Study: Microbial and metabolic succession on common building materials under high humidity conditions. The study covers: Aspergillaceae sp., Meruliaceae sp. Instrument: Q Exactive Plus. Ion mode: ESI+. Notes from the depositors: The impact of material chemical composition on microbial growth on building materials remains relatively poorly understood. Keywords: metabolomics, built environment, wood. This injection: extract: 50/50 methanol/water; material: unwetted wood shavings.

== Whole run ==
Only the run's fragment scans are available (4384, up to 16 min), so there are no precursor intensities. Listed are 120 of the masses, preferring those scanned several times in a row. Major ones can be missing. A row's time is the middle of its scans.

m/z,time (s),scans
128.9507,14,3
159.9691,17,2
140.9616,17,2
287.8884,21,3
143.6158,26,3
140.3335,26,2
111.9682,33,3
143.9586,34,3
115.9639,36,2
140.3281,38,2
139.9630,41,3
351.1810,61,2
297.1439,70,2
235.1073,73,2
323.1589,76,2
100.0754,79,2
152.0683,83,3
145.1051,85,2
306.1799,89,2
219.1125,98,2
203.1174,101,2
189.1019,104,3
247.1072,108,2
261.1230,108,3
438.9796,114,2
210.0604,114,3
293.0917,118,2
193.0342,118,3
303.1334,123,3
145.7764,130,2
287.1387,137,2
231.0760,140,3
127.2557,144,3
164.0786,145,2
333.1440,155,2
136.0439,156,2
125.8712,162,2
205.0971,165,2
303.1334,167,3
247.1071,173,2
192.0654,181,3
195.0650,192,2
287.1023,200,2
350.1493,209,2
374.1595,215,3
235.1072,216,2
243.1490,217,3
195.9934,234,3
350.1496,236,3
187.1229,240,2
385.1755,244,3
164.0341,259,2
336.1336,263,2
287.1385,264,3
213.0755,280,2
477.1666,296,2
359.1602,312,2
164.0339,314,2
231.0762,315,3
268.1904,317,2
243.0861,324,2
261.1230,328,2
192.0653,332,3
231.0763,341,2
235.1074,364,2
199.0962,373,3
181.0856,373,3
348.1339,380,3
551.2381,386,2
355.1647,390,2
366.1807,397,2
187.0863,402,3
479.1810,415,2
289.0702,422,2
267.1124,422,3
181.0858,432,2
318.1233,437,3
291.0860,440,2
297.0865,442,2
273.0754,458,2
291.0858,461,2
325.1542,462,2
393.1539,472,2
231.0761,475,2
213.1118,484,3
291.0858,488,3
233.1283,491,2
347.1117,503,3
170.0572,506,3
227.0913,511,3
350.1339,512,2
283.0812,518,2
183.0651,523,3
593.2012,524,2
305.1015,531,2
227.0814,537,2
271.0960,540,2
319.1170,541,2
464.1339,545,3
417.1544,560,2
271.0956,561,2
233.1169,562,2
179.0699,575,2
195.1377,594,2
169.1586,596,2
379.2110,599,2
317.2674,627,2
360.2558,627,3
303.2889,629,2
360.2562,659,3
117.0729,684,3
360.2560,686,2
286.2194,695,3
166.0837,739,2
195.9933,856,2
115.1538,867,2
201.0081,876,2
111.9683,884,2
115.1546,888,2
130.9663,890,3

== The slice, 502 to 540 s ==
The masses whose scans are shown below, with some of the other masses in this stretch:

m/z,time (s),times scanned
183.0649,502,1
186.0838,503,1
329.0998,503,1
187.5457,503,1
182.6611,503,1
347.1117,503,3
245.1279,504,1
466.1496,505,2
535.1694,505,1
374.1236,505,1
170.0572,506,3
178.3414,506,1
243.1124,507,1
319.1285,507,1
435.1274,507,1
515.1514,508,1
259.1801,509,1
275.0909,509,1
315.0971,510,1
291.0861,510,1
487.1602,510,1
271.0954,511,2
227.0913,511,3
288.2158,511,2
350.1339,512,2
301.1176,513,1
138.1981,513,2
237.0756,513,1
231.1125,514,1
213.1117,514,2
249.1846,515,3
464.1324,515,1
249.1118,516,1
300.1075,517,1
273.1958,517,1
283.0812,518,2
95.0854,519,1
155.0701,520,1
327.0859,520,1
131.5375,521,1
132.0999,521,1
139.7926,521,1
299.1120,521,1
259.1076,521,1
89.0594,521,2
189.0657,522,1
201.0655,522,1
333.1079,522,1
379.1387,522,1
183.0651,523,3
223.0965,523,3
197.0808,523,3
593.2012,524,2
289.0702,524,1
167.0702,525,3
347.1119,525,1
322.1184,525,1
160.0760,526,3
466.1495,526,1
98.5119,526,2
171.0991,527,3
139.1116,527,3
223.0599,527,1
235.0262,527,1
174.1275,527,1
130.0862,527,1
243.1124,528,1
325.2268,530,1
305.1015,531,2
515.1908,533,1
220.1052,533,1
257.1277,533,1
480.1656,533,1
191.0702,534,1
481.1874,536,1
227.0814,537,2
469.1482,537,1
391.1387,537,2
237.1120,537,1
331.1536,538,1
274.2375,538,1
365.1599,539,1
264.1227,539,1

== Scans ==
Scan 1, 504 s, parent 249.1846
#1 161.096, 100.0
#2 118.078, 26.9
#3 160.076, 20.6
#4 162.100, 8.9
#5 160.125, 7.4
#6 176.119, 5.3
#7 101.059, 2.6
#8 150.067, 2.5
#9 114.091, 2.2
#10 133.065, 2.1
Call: The ion is C16H25O2+. Possibly formed in the source.
Fragment ions: 161.096 C11H13O+ (C5H12O lost); 118.078 C9H10+•

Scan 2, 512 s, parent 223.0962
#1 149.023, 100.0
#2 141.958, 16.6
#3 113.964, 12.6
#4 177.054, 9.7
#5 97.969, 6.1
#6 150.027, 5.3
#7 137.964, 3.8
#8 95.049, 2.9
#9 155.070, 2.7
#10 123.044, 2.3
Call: [M+H]+ of C12H14O4; best candidate, uncertain: Diethyl phthalate, CCOC(=O)c1ccccc1C(=O)OCC.
Fragment ions: 177.054 C10H9O3+ (C2H6O lost); 149.023 C8H5O3+ (C4H10O lost)
Candidates for C12H14O4 [M+H]+, with the chance of each: Diethyl phthalate, CCOC(=O)c1ccccc1C(=O)OCC: 63%; something else: 37%

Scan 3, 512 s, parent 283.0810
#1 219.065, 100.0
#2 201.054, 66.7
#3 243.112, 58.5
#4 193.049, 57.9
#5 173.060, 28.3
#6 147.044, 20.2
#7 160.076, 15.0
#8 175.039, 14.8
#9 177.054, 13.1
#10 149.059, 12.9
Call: Ion C13H15O7+, likely [M+H]+ of C13H14O7; structure open.
Fragment ions: 219.065 C12H11O4+ (CH2O2 + H2O lost); 201.054 C12H9O3+; 193.049 C10H9O4+ (C3H6O3 lost); 177.054 C10H9O3+; 175.039 C10H7O3+; 173.060 C11H9O2+; 149.059 C9H9O2+; 147.044 C9H7O2+

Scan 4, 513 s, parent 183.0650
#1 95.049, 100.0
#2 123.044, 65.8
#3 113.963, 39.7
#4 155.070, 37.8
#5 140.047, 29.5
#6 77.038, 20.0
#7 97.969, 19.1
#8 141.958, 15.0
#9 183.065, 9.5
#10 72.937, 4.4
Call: Ion C9H11O4+, likely [M+H]+ of C9H10O4; structure open.
Fragment ions: 183.065 C9H11O4+ precursor; 155.070 C8H11O3+ (CO lost); 140.047 C7H8O3+•; 123.044 C7H7O2+ (C2H4O2 lost); 95.049 C6H7O+ (C3H4O3 lost); 77.038 C6H5+
Candidates for C9H10O4 [M+H]+, with the chance of each: Syringaldehyde, COc1cc(C=O)cc(OC)c1O: 38%; something else: 62%

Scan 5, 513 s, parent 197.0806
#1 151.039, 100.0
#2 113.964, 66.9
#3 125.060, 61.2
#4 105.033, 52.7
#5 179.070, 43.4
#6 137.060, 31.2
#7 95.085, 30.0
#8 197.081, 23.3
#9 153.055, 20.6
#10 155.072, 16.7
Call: [M+H]+ of C10H12O4; best candidate, uncertain: beta-Hydroxypropiovanillone, COc1cc(C(=O)CCO)ccc1O.
Fragment ions: 197.081 C10H13O4+ precursor; 179.070 C10H11O3+ (H2O lost); 153.055 C8H9O3+ (C2H4O lost); 151.039 C8H7O3+ (C2H6O lost); 137.060 C8H9O2+ (C2H4O2 lost); 125.060 C7H9O2+ (C3H4O2 lost); 105.033 C7H5O+ (C3H8O3 lost); 95.085 C7H11+
Candidates for C10H12O4 [M+H]+, with the chance of each: beta-Hydroxypropiovanillone, COc1cc(C(=O)CCO)ccc1O: 61%; 2,4'-dihydroxy-3'-methoxypropiophenone, COc1cc(C(=O)C(C)O)ccc1O: 3%; something else: 36%

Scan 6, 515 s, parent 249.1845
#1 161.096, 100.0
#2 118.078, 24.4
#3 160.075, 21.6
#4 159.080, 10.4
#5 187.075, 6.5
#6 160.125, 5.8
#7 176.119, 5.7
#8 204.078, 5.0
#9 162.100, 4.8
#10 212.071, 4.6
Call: The ion is C16H25O2+. Possibly formed in the source.
Fragment ions: 161.096 C11H13O+ (C5H12O lost); 118.078 C9H10+•

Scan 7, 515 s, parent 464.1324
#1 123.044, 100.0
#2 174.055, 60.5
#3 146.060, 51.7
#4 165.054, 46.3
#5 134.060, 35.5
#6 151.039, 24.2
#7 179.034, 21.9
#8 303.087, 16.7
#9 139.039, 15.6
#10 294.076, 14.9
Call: Small ions: 139.039 C7H7O3+. Ranked ion formulas (unconfirmed): C17H26N3O10S+ 0.50; C25H22NO8+ 0.36.

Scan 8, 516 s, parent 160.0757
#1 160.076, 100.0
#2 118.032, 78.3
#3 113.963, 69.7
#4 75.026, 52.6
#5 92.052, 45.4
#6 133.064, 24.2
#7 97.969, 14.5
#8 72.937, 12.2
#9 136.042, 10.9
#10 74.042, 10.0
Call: Best ion formula, uncertain: C10H10NO+. This spectrum alone may not be enough to confirm it. Some main peaks are unassigned, so the spectrum may be mixed.

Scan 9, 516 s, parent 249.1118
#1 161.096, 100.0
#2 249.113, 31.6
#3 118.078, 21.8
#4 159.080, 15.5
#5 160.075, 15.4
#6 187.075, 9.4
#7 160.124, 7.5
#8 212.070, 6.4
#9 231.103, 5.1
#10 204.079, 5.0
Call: The ion is C14H17O4+.
Fragment ions: 249.113 C14H17O4+ precursor; 187.075 C12H11O2+ (C2H6O2 lost); 161.096 C11H13O+ (C3H4O3 lost); 159.080 C11H11O+ (C3H6O3 lost); 118.078 C9H10+•

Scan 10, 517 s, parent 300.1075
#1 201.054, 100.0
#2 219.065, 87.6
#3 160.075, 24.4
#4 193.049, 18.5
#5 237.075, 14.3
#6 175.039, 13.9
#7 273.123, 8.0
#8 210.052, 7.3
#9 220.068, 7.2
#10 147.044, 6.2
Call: Appears at about the same time as scan 3, and the two masses fit one molecule, C13H14O7, as [M+H]+ there and [M+NH4]+ here. That would make the ion C13H18NO7+.
Fragment ions: 237.075 C12H13O5+ (CH5NO2 lost); 219.065 C12H11O4+; 201.054 C12H9O3+; 193.049 C10H9O4+; 175.039 C10H7O3+; 160.075 C10H10NO+; 147.044 C9H7O2+

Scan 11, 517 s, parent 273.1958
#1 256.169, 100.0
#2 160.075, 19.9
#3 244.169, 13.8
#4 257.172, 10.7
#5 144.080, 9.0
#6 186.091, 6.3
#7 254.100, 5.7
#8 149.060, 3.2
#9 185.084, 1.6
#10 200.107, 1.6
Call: Ion C17H25N2O+, likely [M+H]+ of C17H24N2O; structure open.
Fragment ions: 256.169 C17H22NO+ (NH3 lost); 244.169 C16H22NO+ (CH3N lost); 186.091 C12H12NO+ (C5H13N lost); 160.075 C10H10NO+; 144.080 C10H10N+
Candidates for C17H24N2O [M+H]+, with the chance of each: 1-hexyl-2,3,4,9-tetrahydro-1H-pyrido[3,4-b]indol-6-ol, CCCCCCC1NCCc2c1[nH]c1ccc(O)cc21: 39%; CCCCCC1NCCc2c1[nH]c1ccc(OC)cc21: 3%; something else: 58%

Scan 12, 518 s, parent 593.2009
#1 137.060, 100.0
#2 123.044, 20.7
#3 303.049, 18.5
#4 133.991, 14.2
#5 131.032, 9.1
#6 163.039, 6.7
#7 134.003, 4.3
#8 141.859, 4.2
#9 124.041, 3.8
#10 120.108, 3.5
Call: The ion is C32H33O11+.
Fragment ions: 303.049 C15H11O7+; 163.039 C9H7O3+; 137.060 C8H9O2+; 123.044 C7H7O2+

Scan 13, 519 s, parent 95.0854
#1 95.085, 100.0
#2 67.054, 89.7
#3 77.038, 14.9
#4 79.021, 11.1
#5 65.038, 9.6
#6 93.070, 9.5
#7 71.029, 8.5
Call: The ion is C7H11+. Possibly formed in the source.
Fragment ions: 95.085 C7H11+ precursor; 67.054 C5H7+ (C2H4 lost); 65.038 C5H5+ (C2H6 lost)

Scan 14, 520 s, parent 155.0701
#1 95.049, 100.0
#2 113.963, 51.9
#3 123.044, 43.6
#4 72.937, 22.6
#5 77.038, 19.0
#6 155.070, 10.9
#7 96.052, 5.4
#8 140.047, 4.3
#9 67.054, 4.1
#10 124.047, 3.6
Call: Ion C8H11O3+, likely [M+H]+ of C8H10O3; structure open.
Fragment ions: 155.070 C8H11O3+ precursor; 123.044 C7H7O2+ (CH4O lost); 95.049 C6H7O+ (C2H4O2 lost); 77.038 C6H5+ (C2H6O3 lost); 67.054 C5H7+ (C3H4O3 lost)
Candidates for C8H10O3 [M+H]+, with the chance of each: Syringol, COc1cccc(OC)c1O: 22%; something else: 78%

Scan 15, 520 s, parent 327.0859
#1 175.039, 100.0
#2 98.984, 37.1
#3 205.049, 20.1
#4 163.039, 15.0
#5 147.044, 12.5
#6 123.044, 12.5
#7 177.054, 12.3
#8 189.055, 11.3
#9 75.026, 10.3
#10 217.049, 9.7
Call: The ion is C18H15O6+.
Fragment ions: 217.049 C12H9O4+; 205.049 C11H9O4+; 189.055 C11H9O3+; 177.054 C10H9O3+; 175.039 C10H7O3+; 163.039 C9H7O3+; 147.044 C9H7O2+; 123.044 C7H7O2+

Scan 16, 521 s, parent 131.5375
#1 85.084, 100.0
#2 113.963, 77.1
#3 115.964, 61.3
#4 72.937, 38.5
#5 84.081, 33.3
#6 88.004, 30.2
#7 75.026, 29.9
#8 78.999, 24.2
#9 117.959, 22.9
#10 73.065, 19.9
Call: Unknown.

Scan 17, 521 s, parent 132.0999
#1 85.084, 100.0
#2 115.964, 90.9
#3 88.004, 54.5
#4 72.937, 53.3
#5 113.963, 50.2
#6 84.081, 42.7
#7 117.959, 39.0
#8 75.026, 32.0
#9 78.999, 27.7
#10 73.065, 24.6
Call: Small ions: 84.081 C5H10N+, 73.065 C4H9O+. Possible markers: 84.081 (lysine or pipecolate immonium).

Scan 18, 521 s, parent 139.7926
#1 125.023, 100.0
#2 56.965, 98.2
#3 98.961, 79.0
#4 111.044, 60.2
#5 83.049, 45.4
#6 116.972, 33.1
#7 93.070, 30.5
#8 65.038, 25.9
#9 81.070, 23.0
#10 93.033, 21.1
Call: Unknown.

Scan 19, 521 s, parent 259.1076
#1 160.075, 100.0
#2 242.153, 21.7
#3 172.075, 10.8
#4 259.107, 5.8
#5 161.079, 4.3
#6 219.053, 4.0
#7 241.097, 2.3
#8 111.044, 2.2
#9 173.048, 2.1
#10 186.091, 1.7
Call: Best ion formula, uncertain: C14H15N2O3+.
Fragment ions: 259.107 C14H15N2O3+ precursor; 172.075 C11H10NO+ (C3H5NO2 lost); 160.075 C10H10NO+ (C4H5NO2 lost)
Candidates, with the chance of each: Bufobutanoic Acid, O=C(O)CCC(=O)NCCc1c[nH]c2ccc(O)cc12 as [M+H-H2O]+: 5%; CNC(=O)c1c(O)c2cccc3c2n(c1=O)CCC3 as [M+H]+: 5%; something else: 90%

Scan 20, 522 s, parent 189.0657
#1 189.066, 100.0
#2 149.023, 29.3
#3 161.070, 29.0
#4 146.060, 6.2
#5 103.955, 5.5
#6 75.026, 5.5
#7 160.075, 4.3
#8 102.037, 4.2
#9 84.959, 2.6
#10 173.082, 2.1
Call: Losses from the precursor: CO to 161.070, HNCO to 146.060.

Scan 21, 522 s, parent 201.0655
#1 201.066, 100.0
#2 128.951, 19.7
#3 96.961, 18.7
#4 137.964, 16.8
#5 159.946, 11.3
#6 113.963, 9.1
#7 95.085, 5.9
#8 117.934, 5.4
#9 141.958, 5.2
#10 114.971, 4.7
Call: Small ions: 95.085 C7H11+.

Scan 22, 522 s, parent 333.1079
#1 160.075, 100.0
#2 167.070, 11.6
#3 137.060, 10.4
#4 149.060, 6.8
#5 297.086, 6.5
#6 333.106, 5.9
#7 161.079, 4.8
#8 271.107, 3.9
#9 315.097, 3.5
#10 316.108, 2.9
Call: Ranked ion formulas (unconfirmed): C16H17N2O6+ 0.90. If right, neutral C16H16N2O6, [M+H]+. Under C16H17N2O6+: peaks explained: 297.086 C16H13N2O4+, 167.070 C9H11O3+, 160.075 C10H10NO+, 149.060 C9H9O2+, 137.060 C8H9O2+.

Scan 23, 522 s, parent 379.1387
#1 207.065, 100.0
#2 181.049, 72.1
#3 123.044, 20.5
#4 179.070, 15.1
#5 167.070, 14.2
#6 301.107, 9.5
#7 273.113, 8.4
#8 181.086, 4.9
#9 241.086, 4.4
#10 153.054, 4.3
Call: Ion C19H23O8+, likely [M+H]+ of C19H22O8; structure open.
Fragment ions: 301.107 C17H17O5+ (C2H6O3 lost); 273.113 C16H17O4+; 241.086 C15H13O3+; 207.065 C11H11O4+; 181.086 C10H13O3+; 181.049 C9H9O4+; 179.070 C10H11O3+; 167.070 C9H11O3+; 153.054 C8H9O3+; 123.044 C7H7O2+
Candidates for C19H22O8 [M+H]+, with the chance of each: COc1cc(C(=O)C(CO)c2cc(OC)c(O)c(OC)c2)cc(OC)c1O: 18%; COc1cc(C(=O)C(CO)Oc2c(OC)cccc2OC)cc(OC)c1O: 7%; something else: 75%

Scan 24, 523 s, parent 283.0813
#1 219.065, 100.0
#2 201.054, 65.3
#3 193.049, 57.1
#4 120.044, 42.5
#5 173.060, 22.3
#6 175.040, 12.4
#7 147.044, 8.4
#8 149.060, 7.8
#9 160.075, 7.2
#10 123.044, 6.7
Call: Ion C13H15O7+, likely [M+H]+ of C13H14O7; structure open.
Fragment ions: 219.065 C12H11O4+ (CH2O2 + H2O lost); 201.054 C12H9O3+; 193.049 C10H9O4+ (C3H6O3 lost); 175.040 C10H7O3+; 173.060 C11H9O2+; 149.060 C9H9O2+; 147.044 C9H7O2+; 123.044 C7H7O2+

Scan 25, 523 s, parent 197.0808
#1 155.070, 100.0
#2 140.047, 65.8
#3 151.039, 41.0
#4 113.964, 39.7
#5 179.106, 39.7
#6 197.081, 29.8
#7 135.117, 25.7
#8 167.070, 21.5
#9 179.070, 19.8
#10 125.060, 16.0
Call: Ion C10H13O4+, likely [M+H]+ of C10H12O4; structure open.
Fragment ions: 197.081 C10H13O4+ precursor; 179.070 C10H11O3+ (H2O lost); 167.070 C9H11O3+ (CH2O lost); 155.070 C8H11O3+ (C2H2O lost); 151.039 C8H7O3+ (C2H6O lost); 140.047 C7H8O3+•; 125.060 C7H9O2+ (C3H4O2 lost)

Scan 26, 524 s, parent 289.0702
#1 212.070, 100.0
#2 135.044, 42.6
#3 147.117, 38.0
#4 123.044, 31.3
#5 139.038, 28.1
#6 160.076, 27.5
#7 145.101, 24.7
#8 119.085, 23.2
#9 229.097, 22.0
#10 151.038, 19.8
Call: The ion is C15H13O6+. Some main peaks are unassigned, so the spectrum may be mixed.

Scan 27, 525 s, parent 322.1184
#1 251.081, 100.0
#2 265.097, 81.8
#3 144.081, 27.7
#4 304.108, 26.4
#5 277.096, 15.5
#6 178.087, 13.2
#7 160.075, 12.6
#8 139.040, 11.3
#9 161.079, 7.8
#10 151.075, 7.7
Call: Best ion formula, uncertain: C18H16N3O3+.
Fragment ions: 304.108 C18H14N3O2+ (H2O lost); 277.096 C17H13N2O2+ (CH3NO lost); 265.097 C16H13N2O2+ (C2H3NO lost); 251.081 C15H11N2O2+ (C3H5NO lost); 178.087 C10H12NO2+; 160.075 C10H10NO+; 151.075 C9H11O2+; 144.081 C10H10N+

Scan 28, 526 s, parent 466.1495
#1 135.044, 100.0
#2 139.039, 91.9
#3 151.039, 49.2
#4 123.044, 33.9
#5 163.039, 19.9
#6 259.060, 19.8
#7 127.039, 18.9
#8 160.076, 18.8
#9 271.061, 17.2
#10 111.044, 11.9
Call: Ranked ion formulas (unconfirmed): C25H24NO8+ 0.65. Under C25H24NO8+: assigned ions: 271.061 C15H11O5+, 259.060 C14H11O5+, 163.039 C9H7O3+, 160.076 C10H10NO+, 151.039 C8H7O3+, 139.039 C7H7O3+, 135.044 C8H7O2+, 127.039 C6H7O3+, 123.044 C7H7O2+, 111.044 C6H7O2+.

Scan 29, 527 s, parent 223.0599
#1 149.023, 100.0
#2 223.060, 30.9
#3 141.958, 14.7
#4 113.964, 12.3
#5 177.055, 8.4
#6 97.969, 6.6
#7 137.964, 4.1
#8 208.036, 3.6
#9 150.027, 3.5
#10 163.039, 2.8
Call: Ion C11H11O5+, likely [M+H]+ of C11H10O5; structure open.
Fragment ions: 223.060 C11H11O5+ precursor; 177.055 C10H9O3+ (CH2O2 lost); 149.023 C8H5O3+ (C3H6O2 lost)
Candidates for C11H10O5 [M+H]+, with the chance of each: ethyl 2-(1,3-benzodioxol-5-yl)-2-oxoacetate, CCOC(=O)C(=O)c1ccc2c(c1)OCO2: 5%; 2-(2-oxopropoxycarbonyl)benzoic acid, CC(=O)COC(=O)c1ccccc1C(=O)O: 4%; 2-(oxiran-2-ylmethoxycarbonyl)benzoic acid, O=C(O)c1ccccc1C(=O)OCC1CO1: 3%; something else: 88%

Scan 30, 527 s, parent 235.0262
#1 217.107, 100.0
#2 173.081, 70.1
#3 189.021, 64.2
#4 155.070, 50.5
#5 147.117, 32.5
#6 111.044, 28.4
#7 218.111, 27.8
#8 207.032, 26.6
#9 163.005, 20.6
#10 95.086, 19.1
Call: Losses from the precursor: CO to 207.032, CH2O2 to 189.021, SO3 to 155.070. Small ions: 155.070 C8H11O3+, 111.044 C6H7O2+, 95.086 C7H11+.

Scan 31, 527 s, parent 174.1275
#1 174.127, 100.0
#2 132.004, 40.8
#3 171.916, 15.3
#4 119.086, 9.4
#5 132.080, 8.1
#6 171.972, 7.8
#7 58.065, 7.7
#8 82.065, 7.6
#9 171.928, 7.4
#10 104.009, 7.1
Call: Best ion formula, uncertain: C12H16N+.

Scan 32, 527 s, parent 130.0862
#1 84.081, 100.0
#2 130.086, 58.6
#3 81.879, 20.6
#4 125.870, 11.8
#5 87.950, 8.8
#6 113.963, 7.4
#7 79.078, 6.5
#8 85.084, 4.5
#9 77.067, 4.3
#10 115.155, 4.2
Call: Ion C6H12NO2+, likely [M+H]+ of C6H11NO2; structure open. Class: Carboxylic acids and derivatives.
Fragment ions: 130.086 C6H12NO2+ precursor; 84.081 C5H10N+ (CH2O2 lost)

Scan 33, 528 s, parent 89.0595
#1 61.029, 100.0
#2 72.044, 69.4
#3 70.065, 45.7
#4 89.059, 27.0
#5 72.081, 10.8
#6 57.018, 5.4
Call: Losses from the precursor: C2H4 to 61.029. Small ions: 61.029 C2H5O2+.

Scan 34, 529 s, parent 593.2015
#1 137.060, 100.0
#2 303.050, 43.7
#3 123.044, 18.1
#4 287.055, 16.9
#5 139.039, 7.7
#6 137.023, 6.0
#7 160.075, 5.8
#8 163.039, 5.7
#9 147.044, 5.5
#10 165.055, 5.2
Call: The ion is C32H33O11+.
Fragment ions: 303.050 C15H11O7+; 287.055 C15H11O6+; 165.055 C9H9O3+; 163.039 C9H7O3+; 147.044 C9H7O2+; 139.039 C7H7O3+; 137.060 C8H9O2+; 137.023 C7H5O3+; 123.044 C7H7O2+

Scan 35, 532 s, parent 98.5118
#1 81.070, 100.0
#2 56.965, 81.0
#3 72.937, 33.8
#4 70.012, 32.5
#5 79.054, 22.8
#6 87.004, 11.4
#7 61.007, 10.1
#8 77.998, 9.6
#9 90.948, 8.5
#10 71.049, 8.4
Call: No confident match or formula.

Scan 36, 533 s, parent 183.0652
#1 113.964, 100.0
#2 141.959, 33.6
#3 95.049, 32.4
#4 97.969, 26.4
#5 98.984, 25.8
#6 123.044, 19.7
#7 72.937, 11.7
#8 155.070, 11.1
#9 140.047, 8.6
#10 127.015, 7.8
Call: Ion C9H11O4+, likely [M+H]+ of C9H10O4; structure open. Some main peaks are unassigned, so the spectrum may be mixed.

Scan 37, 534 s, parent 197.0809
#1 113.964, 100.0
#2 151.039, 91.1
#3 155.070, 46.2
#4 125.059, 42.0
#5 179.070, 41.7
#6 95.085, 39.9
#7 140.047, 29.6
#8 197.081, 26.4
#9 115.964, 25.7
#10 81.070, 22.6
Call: Ion C10H13O4+, likely [M+H]+ of C10H12O4; structure open.
Fragment ions: 197.081 C10H13O4+ precursor; 179.070 C10H11O3+ (H2O lost); 155.070 C8H11O3+ (C2H2O lost); 151.039 C8H7O3+ (C2H6O lost); 140.047 C7H8O3+•; 125.059 C7H9O2+ (C3H4O2 lost); 95.085 C7H11+; 81.070 C6H9+

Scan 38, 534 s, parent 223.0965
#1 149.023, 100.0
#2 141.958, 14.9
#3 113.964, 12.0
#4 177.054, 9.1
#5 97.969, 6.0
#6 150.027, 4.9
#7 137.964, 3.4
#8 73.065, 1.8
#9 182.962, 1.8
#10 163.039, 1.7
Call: [M+H]+ of C12H14O4; best candidate, uncertain: Diethyl phthalate, CCOC(=O)c1ccccc1C(=O)OCC. Class: Benzene and substituted derivatives.
Fragment ions: 177.054 C10H9O3+ (C2H6O lost); 149.023 C8H5O3+ (C4H10O lost)
Candidates for C12H14O4 [M+H]+, with the chance of each: Diethyl phthalate, CCOC(=O)c1ccccc1C(=O)OCC: 63%; something else: 37%

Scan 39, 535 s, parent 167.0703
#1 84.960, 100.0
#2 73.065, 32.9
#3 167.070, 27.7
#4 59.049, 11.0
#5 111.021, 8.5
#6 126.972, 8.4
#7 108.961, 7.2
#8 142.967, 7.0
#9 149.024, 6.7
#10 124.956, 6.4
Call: Ion C9H11O3+, likely [M+H]+ of C9H10O3; structure open. Some main peaks are unassigned, so the spectrum may be mixed.

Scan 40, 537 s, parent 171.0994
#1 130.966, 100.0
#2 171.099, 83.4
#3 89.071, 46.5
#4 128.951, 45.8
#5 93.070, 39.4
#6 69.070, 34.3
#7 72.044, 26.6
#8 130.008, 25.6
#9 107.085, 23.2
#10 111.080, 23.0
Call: Small ions: 107.085 C8H11+, 93.070 C7H9+, 69.070 C5H9+.

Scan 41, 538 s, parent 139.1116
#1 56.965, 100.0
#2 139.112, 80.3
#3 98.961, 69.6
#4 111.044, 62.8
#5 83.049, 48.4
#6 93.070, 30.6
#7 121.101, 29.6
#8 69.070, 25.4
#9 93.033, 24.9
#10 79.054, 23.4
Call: The ion is C9H15O+.

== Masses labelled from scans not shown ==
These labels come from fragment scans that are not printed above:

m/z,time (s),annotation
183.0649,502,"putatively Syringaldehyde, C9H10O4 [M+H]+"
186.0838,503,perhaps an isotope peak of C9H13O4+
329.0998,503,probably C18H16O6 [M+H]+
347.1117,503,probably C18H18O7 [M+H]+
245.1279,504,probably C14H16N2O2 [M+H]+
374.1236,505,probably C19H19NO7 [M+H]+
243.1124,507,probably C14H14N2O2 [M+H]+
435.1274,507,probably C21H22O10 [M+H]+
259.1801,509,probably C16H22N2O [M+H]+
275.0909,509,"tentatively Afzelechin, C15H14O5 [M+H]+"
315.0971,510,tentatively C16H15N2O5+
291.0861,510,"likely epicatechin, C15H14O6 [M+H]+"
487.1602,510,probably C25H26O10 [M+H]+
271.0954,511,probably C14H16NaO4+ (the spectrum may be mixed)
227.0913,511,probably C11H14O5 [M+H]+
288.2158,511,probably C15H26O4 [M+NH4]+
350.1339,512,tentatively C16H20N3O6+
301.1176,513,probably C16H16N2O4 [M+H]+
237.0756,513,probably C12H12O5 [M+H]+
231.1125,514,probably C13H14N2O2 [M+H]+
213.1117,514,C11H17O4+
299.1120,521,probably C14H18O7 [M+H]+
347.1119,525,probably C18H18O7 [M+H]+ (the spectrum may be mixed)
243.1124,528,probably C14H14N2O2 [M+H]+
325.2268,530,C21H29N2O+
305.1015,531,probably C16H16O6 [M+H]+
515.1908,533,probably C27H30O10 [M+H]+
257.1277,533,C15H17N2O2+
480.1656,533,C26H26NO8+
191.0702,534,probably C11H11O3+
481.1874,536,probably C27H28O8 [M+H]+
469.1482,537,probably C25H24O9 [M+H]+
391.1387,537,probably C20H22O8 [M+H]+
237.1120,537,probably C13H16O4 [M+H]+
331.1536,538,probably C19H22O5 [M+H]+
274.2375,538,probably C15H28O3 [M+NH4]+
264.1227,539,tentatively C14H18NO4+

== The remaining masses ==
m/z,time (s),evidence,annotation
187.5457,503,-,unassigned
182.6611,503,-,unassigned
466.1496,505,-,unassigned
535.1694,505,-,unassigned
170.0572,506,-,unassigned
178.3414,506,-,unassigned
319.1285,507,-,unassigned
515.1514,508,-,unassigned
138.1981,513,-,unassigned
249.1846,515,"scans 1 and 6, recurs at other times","C16H25O2+ (perhaps background, or a peak's tail)"
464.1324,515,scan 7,unassigned
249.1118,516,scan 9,C14H17O4+
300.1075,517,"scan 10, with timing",probably [M+NH4]+ of the molecule that gives 283.0812 (C13H14O7)
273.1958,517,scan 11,probably C17H24N2O [M+H]+
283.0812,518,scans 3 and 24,probably C13H14O7 [M+H]+
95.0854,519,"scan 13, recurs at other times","C7H11+ (perhaps background, or a peak's tail)"
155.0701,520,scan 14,probably C8H10O3 [M+H]+
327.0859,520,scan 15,C18H15O6+
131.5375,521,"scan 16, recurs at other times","unassigned (perhaps background, or a peak's tail)"
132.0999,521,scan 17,unassigned
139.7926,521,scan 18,unassigned
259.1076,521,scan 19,tentatively C14H15N2O3+
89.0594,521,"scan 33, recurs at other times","unassigned (perhaps background, or a peak's tail)"
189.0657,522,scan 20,unassigned
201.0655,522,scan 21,unassigned
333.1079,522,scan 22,unassigned
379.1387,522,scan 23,probably C19H22O8 [M+H]+
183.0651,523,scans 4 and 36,probably C9H10O4 [M+H]+
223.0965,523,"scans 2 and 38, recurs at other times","tentatively Diethyl phthalate, C12H14O4 [M+H]+, usually a lab contaminant (perhaps background, or a peak's tail)"
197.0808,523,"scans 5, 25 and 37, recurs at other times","tentatively beta-Hydroxypropiovanillone, C10H12O4 [M+H]+ (perhaps background, or a peak's tail)"
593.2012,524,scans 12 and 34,C32H33O11+
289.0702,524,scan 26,probably C15H13O6+ (the spectrum may be mixed)
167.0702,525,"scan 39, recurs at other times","probably C9H10O3 [M+H]+ (the spectrum may be mixed) (perhaps background, or a peak's tail)"
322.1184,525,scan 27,tentatively C18H16N3O3+
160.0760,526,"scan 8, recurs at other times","tentatively C10H10NO+ (the spectrum may be mixed) (perhaps background, or a peak's tail)"
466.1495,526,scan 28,unassigned
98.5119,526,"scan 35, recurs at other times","unassigned (perhaps background, or a peak's tail)"
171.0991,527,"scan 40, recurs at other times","unassigned (perhaps background, or a peak's tail)"
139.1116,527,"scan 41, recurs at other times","probably C9H15O+ (perhaps background, or a peak's tail)"
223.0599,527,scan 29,probably C11H10O5 [M+H]+
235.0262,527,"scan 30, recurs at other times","unassigned (perhaps background, or a peak's tail)"
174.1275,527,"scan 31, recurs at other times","tentatively C12H16N+ (perhaps background, or a peak's tail)"
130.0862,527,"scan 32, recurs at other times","probably C6H11NO2 [M+H]+ (perhaps background, or a peak's tail)"
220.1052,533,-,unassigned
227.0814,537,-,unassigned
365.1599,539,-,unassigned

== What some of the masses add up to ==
- At 518 s, 2 masses probably come from one molecule, C13H14O7: 283.0812 [M+H]+ and 300.1075 [M+NH4]+.